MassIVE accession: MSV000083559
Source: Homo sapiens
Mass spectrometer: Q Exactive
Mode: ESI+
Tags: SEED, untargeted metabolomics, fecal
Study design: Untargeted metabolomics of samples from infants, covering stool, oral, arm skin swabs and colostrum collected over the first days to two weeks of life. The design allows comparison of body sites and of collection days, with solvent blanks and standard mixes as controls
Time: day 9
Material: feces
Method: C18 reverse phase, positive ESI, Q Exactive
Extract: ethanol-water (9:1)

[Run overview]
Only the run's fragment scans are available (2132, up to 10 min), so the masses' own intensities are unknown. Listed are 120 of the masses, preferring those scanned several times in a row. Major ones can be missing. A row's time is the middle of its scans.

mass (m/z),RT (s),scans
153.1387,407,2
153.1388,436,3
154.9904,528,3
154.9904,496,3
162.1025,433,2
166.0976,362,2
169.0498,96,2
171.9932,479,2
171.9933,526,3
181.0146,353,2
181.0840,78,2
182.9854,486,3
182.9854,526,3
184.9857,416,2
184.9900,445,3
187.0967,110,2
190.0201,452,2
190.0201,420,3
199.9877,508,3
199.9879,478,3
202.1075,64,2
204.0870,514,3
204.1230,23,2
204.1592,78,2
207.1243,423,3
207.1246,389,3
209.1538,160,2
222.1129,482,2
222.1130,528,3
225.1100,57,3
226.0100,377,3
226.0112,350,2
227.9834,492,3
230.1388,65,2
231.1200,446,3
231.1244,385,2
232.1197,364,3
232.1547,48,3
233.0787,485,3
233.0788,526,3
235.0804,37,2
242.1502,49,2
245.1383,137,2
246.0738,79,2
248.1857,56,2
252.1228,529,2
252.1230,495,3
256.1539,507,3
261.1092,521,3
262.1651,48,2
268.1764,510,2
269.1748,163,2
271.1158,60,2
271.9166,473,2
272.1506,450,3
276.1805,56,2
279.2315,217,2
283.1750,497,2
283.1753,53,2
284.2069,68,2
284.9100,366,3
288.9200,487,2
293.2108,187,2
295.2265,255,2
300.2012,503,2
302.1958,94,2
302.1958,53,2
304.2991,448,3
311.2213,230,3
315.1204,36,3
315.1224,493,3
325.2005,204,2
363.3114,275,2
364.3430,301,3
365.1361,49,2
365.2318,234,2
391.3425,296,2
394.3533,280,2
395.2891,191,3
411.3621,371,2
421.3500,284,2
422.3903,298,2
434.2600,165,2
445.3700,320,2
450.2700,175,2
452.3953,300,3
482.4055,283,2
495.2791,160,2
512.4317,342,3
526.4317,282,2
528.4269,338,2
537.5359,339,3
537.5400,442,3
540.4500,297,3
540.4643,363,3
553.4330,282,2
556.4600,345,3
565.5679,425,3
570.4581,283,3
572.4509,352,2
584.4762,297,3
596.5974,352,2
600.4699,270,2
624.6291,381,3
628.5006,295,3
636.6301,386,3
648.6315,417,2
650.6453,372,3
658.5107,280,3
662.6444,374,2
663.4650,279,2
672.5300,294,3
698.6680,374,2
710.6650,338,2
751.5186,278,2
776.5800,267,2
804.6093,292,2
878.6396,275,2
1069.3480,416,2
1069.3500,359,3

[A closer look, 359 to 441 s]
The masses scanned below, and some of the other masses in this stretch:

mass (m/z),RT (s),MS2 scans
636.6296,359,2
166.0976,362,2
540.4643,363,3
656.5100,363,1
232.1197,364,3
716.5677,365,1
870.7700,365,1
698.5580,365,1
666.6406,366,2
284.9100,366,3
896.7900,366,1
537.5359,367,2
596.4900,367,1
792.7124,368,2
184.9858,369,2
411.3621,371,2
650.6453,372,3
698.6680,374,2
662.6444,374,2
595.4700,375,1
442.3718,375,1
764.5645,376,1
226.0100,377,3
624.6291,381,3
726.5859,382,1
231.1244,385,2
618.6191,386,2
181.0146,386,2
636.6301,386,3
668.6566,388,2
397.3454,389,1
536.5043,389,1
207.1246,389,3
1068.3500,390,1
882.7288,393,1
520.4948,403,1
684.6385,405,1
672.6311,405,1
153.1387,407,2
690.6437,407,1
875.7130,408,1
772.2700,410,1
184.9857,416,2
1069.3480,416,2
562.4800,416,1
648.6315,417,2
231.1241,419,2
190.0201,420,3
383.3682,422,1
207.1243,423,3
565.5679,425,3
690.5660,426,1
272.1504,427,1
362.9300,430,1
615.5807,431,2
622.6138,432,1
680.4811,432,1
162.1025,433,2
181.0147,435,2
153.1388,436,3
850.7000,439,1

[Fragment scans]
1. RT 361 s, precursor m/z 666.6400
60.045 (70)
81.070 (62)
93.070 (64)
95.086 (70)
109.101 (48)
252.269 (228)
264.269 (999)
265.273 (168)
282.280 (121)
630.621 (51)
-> Likely the lipid Cer 42:1;O3 (C42H83NO4, [M+H]+).
Assigned peaks:
  60.045 C2H6NO+
  81.070 C6H9+
  93.070 C7H9+
  95.086 C7H11+
  109.101 C8H13+
  252.269 C17H34N+
  264.269 C18H34N+
  282.280 C18H36NO+
  630.621 C42H80NO2+ loss of 2 H2O

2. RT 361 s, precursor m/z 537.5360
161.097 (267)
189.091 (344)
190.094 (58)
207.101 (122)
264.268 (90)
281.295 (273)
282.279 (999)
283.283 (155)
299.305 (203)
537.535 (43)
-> Likely formula C34H68N2O2 ([M+H]+, ion C34H69N2O2+).
Assigned peaks:
  161.097 C11H13O+
  264.268 C18H34N+
  281.295 C18H37N2+
  282.279 C18H36NO+
  299.305 C18H39N2O+
  537.535 C34H69N2O2+ precursor
Structure candidates for C34H68N2O2 [M+H]+, most likely first:
  N-[2-(hexadecanoylamino)ethyl]hexadecanamide, CCCCCCCCCCCCCCCC(=O)NCCNC(=O)CCCCCCCCCCCCCCC (0.29)
  2-hexyl-N-[2-(2-hexyldecanoylamino)ethyl]decanamide, CCCCCCCCC(CCCCCC)C(=O)NCCNC(=O)C(CCCCCC)CCCCCCCC (0.05)
  not listed (0.66)

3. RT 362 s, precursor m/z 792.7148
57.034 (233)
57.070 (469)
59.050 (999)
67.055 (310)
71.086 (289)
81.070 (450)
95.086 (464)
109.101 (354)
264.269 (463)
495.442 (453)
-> Fragments with one fitting formula: 109.101 C8H13+, 95.086 C7H11+, 81.070 C6H9+, 71.086 C5H11+, 67.055 C5H7+, 59.050 C3H7O+, 57.070 C4H9+, 57.034 C3H5O+. No formula scored well. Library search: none.

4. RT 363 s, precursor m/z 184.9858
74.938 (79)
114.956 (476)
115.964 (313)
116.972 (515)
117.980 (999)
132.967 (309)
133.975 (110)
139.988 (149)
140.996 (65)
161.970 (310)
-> Reads as inorganic or metal-containing ion.

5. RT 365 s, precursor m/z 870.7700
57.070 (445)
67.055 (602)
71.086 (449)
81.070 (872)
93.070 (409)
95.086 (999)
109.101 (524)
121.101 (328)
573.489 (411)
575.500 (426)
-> Fragments with one fitting formula: 121.101 C9H13+, 109.101 C8H13+, 95.086 C7H11+, 93.070 C7H9+, 81.070 C6H9+, 71.086 C5H11+, 67.055 C5H7+, 57.070 C4H9+. No formula scored well. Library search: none.

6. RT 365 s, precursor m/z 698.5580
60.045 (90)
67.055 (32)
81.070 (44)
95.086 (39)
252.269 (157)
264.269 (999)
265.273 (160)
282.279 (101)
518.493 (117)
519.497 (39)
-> HexCer 18:1;O2/16:1, C40H75NO8, [M+H]+; hexosylceramide by its class-specific fragments.
Assigned peaks:
  60.045 C2H6NO+
  81.070 C6H9+
  252.269 C17H34N+
  264.269 C18H34N+
  282.279 C18H36NO+
  518.493 C34H64NO2+

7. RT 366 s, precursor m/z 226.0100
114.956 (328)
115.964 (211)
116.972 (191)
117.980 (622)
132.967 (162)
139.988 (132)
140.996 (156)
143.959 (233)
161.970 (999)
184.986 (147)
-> Reads as inorganic or metal-containing ion.

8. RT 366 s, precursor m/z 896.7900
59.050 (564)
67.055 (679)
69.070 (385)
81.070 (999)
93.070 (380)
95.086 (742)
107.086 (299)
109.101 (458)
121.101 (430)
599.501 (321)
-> Fragments with one fitting formula: 121.101 C9H13+, 109.101 C8H13+, 107.086 C8H11+, 95.086 C7H11+, 93.070 C7H9+, 81.070 C6H9+, 69.070 C5H9+, 67.055 C5H7+, 59.050 C3H7O+. No formula scored well. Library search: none.

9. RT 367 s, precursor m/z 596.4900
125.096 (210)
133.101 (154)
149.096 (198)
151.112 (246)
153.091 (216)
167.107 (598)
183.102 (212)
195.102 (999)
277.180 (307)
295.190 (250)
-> Likely formula C35H62O6 ([M+NH4]+, ion C35H66NO6+).
Assigned peaks:
  125.096 C8H13O+
  133.101 C10H13+
  149.096 C10H13O+
  151.112 C10H15O+
  153.091 C9H13O2+
  167.107 C10H15O2+
  183.102 C10H15O3+
  195.102 C11H15O3+
  277.180 C17H25O3+
  295.190 C17H27O4+

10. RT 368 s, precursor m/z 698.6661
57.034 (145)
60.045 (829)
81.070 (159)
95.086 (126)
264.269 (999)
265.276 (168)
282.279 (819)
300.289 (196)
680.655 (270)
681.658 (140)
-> Composition C43H88NO5+; not identified further. Likely class: Sphingolipids.
Assigned peaks:
  57.034 C3H5O+
  60.045 C2H6NO+
  81.070 C6H9+
  95.086 C7H11+
  264.269 C18H34N+
  282.279 C18H36NO+
  300.289 C18H38NO2+
  680.655 C43H86NO4+ loss of H2O

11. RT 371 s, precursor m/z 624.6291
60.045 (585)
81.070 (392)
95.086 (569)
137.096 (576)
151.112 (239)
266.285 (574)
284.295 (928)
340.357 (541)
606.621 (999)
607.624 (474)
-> [M+H]+ of Cer 40:0;O2, C40H81NO3.
Assigned peaks:
  60.045 C2H6NO+
  81.070 C6H9+
  95.086 C7H11+
  137.096 C9H13O+
  151.112 C10H15O+
  266.285 C18H36N+
  284.295 C18H38NO+
  340.357 C22H46NO+
  606.621 C40H80NO2+ loss of H2O

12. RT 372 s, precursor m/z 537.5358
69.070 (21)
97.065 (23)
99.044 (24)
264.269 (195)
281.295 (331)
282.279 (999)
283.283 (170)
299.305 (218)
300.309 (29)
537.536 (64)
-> Tentative composition C34H69N2O2+.
Assigned peaks:
  264.269 C18H34N+
  281.295 C18H37N2+
  282.279 C18H36NO+
  299.305 C18H39N2O+
  537.536 C34H69N2O2+ precursor
Structure candidates for C34H68N2O2 [M+H]+, most likely first:
  N-[2-(hexadecanoylamino)ethyl]hexadecanamide, CCCCCCCCCCCCCCCC(=O)NCCNC(=O)CCCCCCCCCCCCCCC (0.33)
  N-(2-aminoethyl)-N-hexadecanoylhexadecanamide, CCCCCCCCCCCCCCCC(=O)N(CCN)C(=O)CCCCCCCCCCCCCCC (0.04)
  not listed (0.63)

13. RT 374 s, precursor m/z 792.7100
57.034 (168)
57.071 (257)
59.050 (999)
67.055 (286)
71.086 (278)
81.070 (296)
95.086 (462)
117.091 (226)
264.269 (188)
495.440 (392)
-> Tentative composition C49H94NO6+.
Assigned peaks:
  57.034 C3H5O+
  57.071 C4H9+
  59.050 C3H7O+
  67.055 C5H7+
  71.086 C5H11+
  81.070 C6H9+
  95.086 C7H11+
  117.091 C6H13O2+
  264.269 C18H34N+
  495.440 C31H59O4+

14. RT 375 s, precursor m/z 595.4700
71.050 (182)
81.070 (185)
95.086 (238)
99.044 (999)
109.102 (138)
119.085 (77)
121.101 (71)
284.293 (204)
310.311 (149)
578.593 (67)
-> Fragments with one fitting formula: 121.101 C9H13+, 119.085 C9H11+, 109.102 C8H13+, 95.086 C7H11+, 81.070 C6H9+, 71.050 C4H7O+. Candidate ion formulas, none certain: C34H63N2O6+ 0.16. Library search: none.

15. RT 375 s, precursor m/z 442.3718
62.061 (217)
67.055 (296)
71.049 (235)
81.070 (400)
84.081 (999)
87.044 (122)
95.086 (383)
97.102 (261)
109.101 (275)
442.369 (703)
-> Candidate ion formulas, none certain: C26H52NO2S+ 0.83. If right, neutral C26H51NO2S, [M+H]+. Under C26H52NO2S+: assigned product ions: 109.101 C8H13+, 97.102 C7H13+, 95.086 C7H11+, 87.044 C4H7O2+, 84.081 C5H10N+, 81.070 C6H9+, 71.049 C4H7O+, 67.055 C5H7+, 62.061 C2H8NO+. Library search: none.

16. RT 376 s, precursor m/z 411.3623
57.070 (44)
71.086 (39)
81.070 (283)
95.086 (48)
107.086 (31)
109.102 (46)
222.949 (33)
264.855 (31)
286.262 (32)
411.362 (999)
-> Likely formula C29H46O ([M+H]+, ion C29H47O+). Likely class: Steroids and steroid derivatives.
Assigned peaks:
  57.070 C4H9+
  71.086 C5H11+
  81.070 C6H9+
  95.086 C7H11+
  107.086 C8H11+
  109.102 C8H13+
  411.362 C29H47O+ precursor
Structure candidates for C29H46O [M+H]+, most likely first:
  Stigmasta-3,5-dien-7-one, CCC(CCC(C)C1CCC2C3C(=O)C=C4C=CCCC4(C)C3CCC12C)C(C)C (0.53)
  Stigmasta-4,6-dien-3-one, CCC(CCC(C)C1CCC2C3C=CC4=CC(=O)CCC4(C)C3CCC12C)C(C)C (0.06)
  CCC(CCC(C)C1CCC2C3CC(=O)C4=CC=CCC4(C)C3CCC12C)C(C)C (0.05)
  not listed (0.36)

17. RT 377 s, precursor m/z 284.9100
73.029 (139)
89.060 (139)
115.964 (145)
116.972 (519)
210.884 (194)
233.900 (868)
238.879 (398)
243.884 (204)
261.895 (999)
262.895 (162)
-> Reads as inorganic or metal-containing ion.

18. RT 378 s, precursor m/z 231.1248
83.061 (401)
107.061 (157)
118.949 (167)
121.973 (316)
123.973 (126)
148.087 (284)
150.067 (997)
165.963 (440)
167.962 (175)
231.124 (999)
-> Likely formula C12H14N4O ([M+H]+, ion C12H15N4O+). A better scan would help confirm this.
Assigned peaks:
  83.061 C4H7N2+
  107.061 C6H7N2+
  148.087 C8H10N3+ loss of C4H5NO
  150.067 C7H8N3O+ loss of C5H7N
  231.124 C12H15N4O+ precursor

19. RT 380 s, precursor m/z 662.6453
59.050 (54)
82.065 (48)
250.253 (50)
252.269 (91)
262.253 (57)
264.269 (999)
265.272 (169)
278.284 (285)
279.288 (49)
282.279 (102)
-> Lipid: Cer 18:1;O2/25:1 (C43H83NO3, [M+H]+). Double-bond positions are not determined.
Assigned peaks:
  59.050 C3H7O+
  82.065 C5H8N+
  250.253 C17H32N+
  252.269 C17H34N+
  262.253 C18H32N+
  264.269 C18H34N+
  278.284 C19H36N+
  282.279 C18H36NO+

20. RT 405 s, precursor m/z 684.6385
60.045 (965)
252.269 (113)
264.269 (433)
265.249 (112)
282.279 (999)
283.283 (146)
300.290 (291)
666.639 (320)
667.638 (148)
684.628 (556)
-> Fragments with one fitting formula: 60.045 C2H6NO+. No formula scored well. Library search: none.

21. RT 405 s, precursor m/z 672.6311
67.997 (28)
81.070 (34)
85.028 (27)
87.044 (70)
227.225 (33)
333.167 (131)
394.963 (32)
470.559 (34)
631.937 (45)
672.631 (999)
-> Fragments with one fitting formula: 87.044 C4H7O2+, 85.028 C4H5O2+, 81.070 C6H9+. No formula scored well. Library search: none.

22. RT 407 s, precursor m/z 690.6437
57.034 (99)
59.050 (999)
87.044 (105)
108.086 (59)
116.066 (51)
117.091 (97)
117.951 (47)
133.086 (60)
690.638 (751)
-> Fragments with one fitting formula: 133.086 C6H13O3+, 87.044 C4H7O2+, 59.050 C3H7O+, 57.034 C3H5O+. Candidate ion formulas, none certain: C44H84NO4+ 0.37. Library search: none.

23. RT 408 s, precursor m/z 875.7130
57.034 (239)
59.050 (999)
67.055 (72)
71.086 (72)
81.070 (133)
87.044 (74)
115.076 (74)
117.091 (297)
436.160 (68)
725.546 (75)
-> Fragments with one fitting formula: 87.044 C4H7O2+, 81.070 C6H9+, 71.086 C5H11+, 67.055 C5H7+, 59.050 C3H7O+, 57.034 C3H5O+. No formula scored well. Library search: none.

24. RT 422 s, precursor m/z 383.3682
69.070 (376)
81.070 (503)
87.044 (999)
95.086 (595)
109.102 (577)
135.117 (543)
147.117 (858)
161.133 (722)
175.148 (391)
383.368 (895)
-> Composition C28H47+; not identified further.
Assigned peaks:
  69.070 C5H9+
  81.070 C6H9+
  95.086 C7H11+
  109.102 C8H13+
  135.117 C10H15+
  147.117 C11H15+
  161.133 C12H17+
  175.148 C13H19+
  383.368 C28H47+ precursor
Structure candidates, most likely first:
  Campesterol, CC(C)C(C)CCC(C)C1CCC2C3CC=C4CC(O)CCC4(C)C3CCC12C as [M+H-H2O]+ (0.26)
  6alpha-hydroxycampestanol, CC(C)C(C)CCC(C)C1CCC2C3CC(O)C4CC(O)CCC4(C)C3CCC12C as [M+H-2H2O]+ (0.04)
  not listed (0.70)

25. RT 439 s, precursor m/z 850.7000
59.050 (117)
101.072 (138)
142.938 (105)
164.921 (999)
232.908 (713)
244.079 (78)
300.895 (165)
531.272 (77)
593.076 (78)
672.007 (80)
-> Fragments with one fitting formula: 101.072 C4H9N2O+, 59.050 C3H7O+. No formula scored well. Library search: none.

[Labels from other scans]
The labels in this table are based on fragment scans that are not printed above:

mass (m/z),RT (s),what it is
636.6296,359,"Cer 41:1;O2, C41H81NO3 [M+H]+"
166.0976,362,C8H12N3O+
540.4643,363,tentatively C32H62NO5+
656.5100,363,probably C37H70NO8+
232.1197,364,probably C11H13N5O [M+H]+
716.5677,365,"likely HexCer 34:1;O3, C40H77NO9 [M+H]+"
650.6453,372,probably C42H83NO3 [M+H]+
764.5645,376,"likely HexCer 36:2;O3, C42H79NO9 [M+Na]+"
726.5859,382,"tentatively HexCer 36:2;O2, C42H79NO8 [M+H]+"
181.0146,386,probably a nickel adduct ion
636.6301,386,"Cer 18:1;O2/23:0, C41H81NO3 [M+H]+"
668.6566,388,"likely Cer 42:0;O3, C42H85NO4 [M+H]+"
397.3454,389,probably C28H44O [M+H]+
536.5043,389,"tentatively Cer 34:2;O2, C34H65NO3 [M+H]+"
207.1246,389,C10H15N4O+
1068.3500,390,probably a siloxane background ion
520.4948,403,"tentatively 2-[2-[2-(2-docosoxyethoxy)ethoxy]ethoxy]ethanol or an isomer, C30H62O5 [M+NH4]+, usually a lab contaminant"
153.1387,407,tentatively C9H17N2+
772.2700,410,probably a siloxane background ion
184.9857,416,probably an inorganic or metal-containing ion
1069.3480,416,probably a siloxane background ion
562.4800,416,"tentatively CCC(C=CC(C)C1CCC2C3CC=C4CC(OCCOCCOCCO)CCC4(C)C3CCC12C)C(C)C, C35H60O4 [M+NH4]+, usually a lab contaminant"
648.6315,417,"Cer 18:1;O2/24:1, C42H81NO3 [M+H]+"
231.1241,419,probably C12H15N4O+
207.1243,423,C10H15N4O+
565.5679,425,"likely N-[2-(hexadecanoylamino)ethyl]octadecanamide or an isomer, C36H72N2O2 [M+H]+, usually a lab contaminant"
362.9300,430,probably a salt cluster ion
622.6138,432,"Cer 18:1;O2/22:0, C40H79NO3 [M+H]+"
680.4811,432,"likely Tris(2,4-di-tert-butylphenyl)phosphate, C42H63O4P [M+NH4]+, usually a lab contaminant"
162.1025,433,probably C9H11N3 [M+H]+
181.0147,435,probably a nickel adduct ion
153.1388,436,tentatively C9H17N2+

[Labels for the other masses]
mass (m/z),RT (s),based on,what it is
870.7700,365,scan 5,unknown
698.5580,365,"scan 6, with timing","HexCer 18:1;O2/16:1, C40H75NO8 [M+H]+, though it may just be [M+H-H2O]+ of the molecule that gives 716.5677 (likely HexCer 34:1;O3)"
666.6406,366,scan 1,"likely Cer 42:1;O3, C42H83NO4 [M+H]+"
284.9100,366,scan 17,probably an inorganic or metal-containing ion
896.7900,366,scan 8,unknown
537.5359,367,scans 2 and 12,probably C34H68N2O2 [M+H]+
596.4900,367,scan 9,probably C35H62O6 [M+NH4]+
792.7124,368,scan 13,tentatively C49H94NO6+
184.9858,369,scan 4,probably an inorganic or metal-containing ion
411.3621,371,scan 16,probably C29H46O [M+H]+
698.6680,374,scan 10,C43H88NO5+
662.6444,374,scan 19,"Cer 18:1;O2/25:1, C43H83NO3 [M+H]+"
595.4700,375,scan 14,unknown
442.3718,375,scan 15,unknown
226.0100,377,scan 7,probably an inorganic or metal-containing ion
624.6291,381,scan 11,"Cer 40:0;O2, C40H81NO3 [M+H]+"
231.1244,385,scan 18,probably C12H14N4O [M+H]+
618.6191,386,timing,probably [M+H-H2O]+ of the molecule that gives 636.6301 (Cer 18:1;O2/23:0)
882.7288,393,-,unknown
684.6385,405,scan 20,unknown
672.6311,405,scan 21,unknown
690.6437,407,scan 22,unknown
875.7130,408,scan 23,unknown
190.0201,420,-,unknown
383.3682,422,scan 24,C28H47+
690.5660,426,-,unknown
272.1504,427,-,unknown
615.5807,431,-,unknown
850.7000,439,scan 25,unknown

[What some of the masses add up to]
- At 386 s, 2 masses probably come from one molecule, Cer 18:1;O2/23:0 (C41H81NO3): 636.6301 [M+H]+ and 618.6191 [M+H-H2O]+.